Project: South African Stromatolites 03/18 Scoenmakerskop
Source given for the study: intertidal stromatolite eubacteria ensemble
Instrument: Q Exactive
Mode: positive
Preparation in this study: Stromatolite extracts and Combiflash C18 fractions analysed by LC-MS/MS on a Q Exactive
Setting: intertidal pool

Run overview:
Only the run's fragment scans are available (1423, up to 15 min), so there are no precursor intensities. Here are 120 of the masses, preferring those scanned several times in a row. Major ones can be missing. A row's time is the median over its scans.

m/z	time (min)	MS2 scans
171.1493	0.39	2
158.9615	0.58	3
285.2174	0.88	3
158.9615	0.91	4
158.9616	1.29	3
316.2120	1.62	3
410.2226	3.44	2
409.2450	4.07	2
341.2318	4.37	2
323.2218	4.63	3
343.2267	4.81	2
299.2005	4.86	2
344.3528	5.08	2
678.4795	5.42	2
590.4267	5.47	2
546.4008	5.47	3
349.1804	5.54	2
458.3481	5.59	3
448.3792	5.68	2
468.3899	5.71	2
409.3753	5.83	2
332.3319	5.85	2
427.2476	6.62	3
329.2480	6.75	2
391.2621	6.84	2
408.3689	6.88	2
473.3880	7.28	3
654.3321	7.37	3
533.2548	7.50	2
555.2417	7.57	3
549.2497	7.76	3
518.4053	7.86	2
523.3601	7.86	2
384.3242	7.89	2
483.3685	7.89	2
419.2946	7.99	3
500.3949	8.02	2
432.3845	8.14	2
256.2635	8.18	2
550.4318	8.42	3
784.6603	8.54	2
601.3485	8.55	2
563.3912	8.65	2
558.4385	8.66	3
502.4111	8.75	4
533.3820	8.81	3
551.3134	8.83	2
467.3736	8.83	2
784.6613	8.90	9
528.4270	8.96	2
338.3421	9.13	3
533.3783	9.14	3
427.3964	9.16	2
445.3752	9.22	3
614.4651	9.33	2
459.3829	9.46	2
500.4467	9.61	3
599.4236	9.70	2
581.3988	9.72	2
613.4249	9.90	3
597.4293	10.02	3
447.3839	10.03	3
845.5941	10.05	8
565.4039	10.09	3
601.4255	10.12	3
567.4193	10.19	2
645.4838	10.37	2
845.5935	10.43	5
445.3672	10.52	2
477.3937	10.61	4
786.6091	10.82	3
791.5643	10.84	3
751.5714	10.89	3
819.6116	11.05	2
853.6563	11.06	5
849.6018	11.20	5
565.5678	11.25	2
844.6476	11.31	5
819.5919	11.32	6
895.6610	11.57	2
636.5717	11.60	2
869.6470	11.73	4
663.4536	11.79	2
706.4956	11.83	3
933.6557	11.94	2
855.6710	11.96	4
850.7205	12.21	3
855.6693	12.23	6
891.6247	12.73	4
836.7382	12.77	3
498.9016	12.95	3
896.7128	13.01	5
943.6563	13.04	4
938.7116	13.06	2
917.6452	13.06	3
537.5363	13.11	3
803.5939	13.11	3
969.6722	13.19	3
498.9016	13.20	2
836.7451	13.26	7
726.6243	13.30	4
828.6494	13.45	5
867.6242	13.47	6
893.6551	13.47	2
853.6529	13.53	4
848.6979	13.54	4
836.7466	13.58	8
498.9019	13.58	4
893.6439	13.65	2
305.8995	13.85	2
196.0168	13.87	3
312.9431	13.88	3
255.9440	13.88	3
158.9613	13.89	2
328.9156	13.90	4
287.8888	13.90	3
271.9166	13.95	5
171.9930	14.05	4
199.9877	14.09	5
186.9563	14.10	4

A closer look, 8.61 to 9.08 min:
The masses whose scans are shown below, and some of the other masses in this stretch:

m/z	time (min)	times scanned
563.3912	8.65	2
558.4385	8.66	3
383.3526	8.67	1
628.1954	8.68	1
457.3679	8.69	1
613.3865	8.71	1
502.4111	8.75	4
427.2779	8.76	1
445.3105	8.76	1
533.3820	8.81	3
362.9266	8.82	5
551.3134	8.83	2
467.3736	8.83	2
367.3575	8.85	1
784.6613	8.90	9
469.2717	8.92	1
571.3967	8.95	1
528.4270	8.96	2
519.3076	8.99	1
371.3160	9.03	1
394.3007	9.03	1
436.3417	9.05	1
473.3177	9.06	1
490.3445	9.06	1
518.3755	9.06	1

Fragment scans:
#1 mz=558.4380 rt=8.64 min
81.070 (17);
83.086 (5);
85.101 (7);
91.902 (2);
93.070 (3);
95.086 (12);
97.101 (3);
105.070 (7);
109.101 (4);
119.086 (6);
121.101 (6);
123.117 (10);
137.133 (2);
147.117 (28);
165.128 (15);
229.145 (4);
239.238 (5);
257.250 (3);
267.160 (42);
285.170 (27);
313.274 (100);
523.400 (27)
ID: Mass differences fit H2O + NH3 to 523.400. Ranked ion formulas (unconfirmed): C31H60NO7+, score 0.66. If C31H60NO7+: fragments: 313.274 C19H37O3+, 267.160 C15H23O4+, 147.117 C11H15+.

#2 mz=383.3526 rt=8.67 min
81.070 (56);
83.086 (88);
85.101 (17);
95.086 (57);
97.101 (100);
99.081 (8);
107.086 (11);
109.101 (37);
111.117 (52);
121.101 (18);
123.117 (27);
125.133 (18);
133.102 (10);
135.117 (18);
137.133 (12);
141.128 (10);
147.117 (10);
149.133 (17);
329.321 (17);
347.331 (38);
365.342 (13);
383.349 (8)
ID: Likely formula C24H46O3 ([M+H]+, ion C24H47O3+). (p = 0.78)

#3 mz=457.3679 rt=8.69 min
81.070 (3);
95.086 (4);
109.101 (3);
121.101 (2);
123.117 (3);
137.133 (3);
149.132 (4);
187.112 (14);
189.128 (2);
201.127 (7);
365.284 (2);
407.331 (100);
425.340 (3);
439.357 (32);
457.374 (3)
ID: Fragment formulas: 439.357 C30H47O2+, 407.331 C29H43O+. The ion is C30H49O3+. (p = 1.00)

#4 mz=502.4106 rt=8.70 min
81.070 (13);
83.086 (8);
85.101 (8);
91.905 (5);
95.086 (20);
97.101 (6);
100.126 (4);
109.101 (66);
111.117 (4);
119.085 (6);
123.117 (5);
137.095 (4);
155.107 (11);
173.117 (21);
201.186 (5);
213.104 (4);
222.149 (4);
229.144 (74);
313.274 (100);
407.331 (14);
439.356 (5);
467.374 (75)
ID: Fragment formulas: 467.374 C28H51O5+, 313.274 C19H37O3+, 229.144 C12H21O4+, 173.117 C9H17O3+, 109.101 C8H13+, 95.086 C7H11+. Ion formula probably C28H56NO6+.

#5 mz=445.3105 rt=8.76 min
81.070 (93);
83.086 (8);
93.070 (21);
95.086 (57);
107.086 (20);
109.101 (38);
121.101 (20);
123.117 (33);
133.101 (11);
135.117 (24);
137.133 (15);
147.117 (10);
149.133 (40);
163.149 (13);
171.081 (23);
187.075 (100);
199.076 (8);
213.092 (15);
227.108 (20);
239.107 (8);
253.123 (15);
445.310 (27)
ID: Fragment formulas: 187.075 C12H11O2+, 81.070 C6H9+. [M+H]+ of C31H40O2; probably Menaquinone-4, CC(C)=CCCC(C)=CCCC(C)=CCCC(C)=CCC1=C(C)C(=O)c2ccccc2C1=O or a near isomer. (p = 0.84). Class: Prenol lipids.
Chance of each structure for C31H40O2 [M+H]+: 25% Menaquinone-4, CC(C)=CCCC(C)=CCCC(C)=CCCC(C)=CCC1=C(C)C(=O)c2ccccc2C1=O; 4% CC(C)=CCCC(C)=CCCC(C)=CCCC1(C)C=Cc2c(C)c(O)c3ccccc3c2O1; 71% something else

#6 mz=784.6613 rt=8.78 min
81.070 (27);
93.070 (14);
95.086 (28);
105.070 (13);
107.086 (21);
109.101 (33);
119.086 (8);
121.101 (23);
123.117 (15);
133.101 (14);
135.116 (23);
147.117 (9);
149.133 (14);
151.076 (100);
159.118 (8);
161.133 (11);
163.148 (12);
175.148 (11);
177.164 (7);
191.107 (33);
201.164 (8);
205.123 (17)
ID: Ion formula probably C53H86NO3+. (p = 0.58)

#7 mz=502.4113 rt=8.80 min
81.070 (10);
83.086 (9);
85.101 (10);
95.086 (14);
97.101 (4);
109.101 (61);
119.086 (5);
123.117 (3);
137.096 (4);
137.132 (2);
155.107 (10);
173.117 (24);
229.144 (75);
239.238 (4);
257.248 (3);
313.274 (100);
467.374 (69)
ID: Fragments: 467.374 C28H51O5+, 313.274 C19H37O3+, 229.144 C12H21O4+, 173.117 C9H17O3+, 109.101 C8H13+, 95.086 C7H11+. Ion formula probably C28H56NO6+.

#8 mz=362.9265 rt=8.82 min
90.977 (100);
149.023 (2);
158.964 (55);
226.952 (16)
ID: Reads as salt cluster ion. (p = 0.94)

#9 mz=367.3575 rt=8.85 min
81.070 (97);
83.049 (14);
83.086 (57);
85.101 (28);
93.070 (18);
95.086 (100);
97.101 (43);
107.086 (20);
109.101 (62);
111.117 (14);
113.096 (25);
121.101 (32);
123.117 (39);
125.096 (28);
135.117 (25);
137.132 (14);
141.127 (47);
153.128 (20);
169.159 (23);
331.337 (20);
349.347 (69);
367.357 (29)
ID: Fragment formulas: 349.347 C24H45O+, 141.127 C9H17O+, 109.101 C8H13+, 95.086 C7H11+, 83.086 C6H11+, 81.070 C6H9+. Likely formula C24H46O2 ([M+H]+, ion C24H47O2+). (p = 0.83)

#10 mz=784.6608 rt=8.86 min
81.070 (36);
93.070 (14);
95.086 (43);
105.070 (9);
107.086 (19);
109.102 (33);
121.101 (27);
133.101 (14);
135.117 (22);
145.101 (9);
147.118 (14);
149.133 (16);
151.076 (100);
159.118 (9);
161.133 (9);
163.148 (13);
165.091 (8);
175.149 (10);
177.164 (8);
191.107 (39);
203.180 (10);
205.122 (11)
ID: Peaks explained: 191.107 C12H15O2+, 151.076 C9H11O2+, 95.086 C7H11+. Ion formula probably C53H86NO3+. (p = 0.58)

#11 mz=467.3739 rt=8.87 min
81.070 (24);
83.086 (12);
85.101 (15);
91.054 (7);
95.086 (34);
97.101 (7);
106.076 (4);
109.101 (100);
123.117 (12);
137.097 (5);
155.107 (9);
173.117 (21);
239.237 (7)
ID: Assigned ions: 109.101 C8H13+, 95.086 C7H11+. Ion formula probably C28H51O5+. (p = 0.73)

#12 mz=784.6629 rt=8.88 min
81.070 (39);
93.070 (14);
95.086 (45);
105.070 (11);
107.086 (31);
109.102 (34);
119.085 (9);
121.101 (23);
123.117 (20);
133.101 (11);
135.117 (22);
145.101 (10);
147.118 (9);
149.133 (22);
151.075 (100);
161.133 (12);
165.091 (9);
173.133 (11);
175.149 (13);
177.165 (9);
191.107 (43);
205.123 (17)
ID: Ion formula probably C53H86NO3+. (p = 0.58)

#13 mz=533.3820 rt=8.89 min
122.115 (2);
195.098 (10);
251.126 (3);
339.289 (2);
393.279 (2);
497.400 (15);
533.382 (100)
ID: The ion is C30H54NaO6+. This ion alone may not settle the call.

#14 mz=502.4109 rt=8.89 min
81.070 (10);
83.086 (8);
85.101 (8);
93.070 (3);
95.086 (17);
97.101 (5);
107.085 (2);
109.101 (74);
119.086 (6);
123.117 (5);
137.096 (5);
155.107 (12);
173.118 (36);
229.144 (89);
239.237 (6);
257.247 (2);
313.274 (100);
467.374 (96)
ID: Fragment formulas: 467.374 C28H51O5+, 313.274 C19H37O3+, 229.144 C12H21O4+, 173.118 C9H17O3+, 109.101 C8H13+, 95.086 C7H11+. Ion formula probably C28H56NO6+.

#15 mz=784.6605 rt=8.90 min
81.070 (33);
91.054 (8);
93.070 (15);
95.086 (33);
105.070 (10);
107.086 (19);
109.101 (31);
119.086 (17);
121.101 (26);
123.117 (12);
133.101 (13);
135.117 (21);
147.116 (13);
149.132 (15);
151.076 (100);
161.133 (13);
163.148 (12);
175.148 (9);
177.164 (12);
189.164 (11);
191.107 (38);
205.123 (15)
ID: Ion formula probably C53H86NO3+. (p = 0.58)

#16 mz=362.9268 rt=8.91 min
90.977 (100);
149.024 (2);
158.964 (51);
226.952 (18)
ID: Reads as salt cluster ion. (p = 0.94)

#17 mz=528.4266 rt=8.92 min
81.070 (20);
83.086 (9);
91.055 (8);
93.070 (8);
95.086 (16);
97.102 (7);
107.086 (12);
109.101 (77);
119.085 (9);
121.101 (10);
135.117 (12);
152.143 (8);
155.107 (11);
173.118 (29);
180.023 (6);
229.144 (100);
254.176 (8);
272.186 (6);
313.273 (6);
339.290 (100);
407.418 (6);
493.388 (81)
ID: Peaks explained: 339.290 C21H39O3+, 229.144 C12H21O4+. Likely formula C30H54O6 ([M+NH4]+, ion C30H58NO6+). (p = 0.99) Class: Glycerolipids.

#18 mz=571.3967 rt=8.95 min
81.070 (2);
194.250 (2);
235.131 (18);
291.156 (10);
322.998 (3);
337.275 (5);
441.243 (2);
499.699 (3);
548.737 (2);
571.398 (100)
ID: Ion formula probably C30H60KO7+. This ion alone may not settle the call.

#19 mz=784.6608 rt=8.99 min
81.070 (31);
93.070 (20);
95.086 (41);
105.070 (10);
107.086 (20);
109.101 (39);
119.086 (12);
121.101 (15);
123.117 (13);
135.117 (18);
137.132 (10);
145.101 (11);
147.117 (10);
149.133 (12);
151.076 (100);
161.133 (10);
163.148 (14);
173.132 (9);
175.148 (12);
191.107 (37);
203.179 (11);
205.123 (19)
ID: Fragments: 191.107 C12H15O2+, 151.076 C9H11O2+, 109.101 C8H13+, 107.086 C8H11+, 95.086 C7H11+, 81.070 C6H9+. Ion formula probably C53H86NO3+. (p = 0.58)

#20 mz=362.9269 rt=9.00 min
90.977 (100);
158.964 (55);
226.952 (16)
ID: Reads as salt cluster ion. (p = 0.94)

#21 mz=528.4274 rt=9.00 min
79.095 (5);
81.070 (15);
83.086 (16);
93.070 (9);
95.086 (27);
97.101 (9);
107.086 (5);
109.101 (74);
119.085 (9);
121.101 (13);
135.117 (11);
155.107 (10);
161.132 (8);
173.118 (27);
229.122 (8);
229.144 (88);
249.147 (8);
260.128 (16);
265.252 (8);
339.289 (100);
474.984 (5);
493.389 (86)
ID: Fragment formulas: 493.389 C30H53O5+, 339.289 C21H39O3+, 229.144 C12H21O4+, 109.101 C8H13+. Likely formula C30H54O6 ([M+NH4]+, ion C30H58NO6+). (p = 0.99)

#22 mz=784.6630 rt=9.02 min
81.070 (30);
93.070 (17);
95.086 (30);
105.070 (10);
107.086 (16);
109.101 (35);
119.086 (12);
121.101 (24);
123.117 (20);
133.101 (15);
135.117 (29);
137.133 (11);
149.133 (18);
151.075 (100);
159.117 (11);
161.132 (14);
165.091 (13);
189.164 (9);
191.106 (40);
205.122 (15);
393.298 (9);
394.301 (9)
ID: Fragments: 191.106 C12H15O2+, 151.075 C9H11O2+, 109.101 C8H13+, 81.070 C6H9+. Ion formula probably C53H86NO3+. (p = 0.58)

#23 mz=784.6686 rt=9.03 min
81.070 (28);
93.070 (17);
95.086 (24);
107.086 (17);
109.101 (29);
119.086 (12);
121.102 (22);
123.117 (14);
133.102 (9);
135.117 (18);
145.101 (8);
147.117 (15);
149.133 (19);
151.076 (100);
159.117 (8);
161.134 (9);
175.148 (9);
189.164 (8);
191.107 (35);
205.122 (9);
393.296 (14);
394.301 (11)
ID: Fragments with one fitting formula: 149.133 C11H17+, 121.102 C9H13+, 109.101 C8H13+, 95.086 C7H11+, 81.070 C6H9+.

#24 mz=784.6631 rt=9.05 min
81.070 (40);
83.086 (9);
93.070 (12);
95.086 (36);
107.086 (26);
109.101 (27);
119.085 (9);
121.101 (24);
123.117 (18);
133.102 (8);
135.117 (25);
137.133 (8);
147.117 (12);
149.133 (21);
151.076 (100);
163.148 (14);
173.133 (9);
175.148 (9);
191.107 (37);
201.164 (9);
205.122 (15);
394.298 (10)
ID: Assigned ions: 151.076 C9H11O2+, 81.070 C6H9+. Ion formula probably C53H86NO3+. (p = 0.58)

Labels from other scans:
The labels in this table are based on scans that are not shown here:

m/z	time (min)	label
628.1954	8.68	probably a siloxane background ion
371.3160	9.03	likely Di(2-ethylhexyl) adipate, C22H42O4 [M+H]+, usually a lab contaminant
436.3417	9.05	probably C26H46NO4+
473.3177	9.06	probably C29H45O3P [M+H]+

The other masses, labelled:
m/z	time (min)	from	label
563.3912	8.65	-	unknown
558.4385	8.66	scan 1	unknown
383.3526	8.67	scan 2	probably C24H46O3 [M+H]+
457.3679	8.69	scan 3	C30H49O3+
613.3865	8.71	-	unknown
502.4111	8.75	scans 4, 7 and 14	tentatively C28H56NO6+
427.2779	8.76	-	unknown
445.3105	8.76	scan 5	likely Menaquinone-4 or an isomer, C31H40O2 [M+H]+
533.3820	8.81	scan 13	probably C30H54NaO6+
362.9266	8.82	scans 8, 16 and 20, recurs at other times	probably a salt cluster ion (perhaps background, or a peak's tail)
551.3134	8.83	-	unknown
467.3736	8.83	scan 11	tentatively C28H51O5+
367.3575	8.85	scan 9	probably C24H46O2 [M+H]+
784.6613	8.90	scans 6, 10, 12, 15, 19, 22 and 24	tentatively C53H86NO3+
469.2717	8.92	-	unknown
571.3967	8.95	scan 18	tentatively C30H60KO7+
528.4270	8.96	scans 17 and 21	probably C30H54O6 [M+NH4]+
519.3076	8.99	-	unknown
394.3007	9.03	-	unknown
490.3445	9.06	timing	probably [M+NH4]+ of the molecule that gives 473.3177 (C29H45O3P)
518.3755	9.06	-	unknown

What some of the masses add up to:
- At 9.06 min, 2 masses probably come from one molecule, C29H45O3P: 473.3177 [M+H]+ and 490.3445 [M+NH4]+.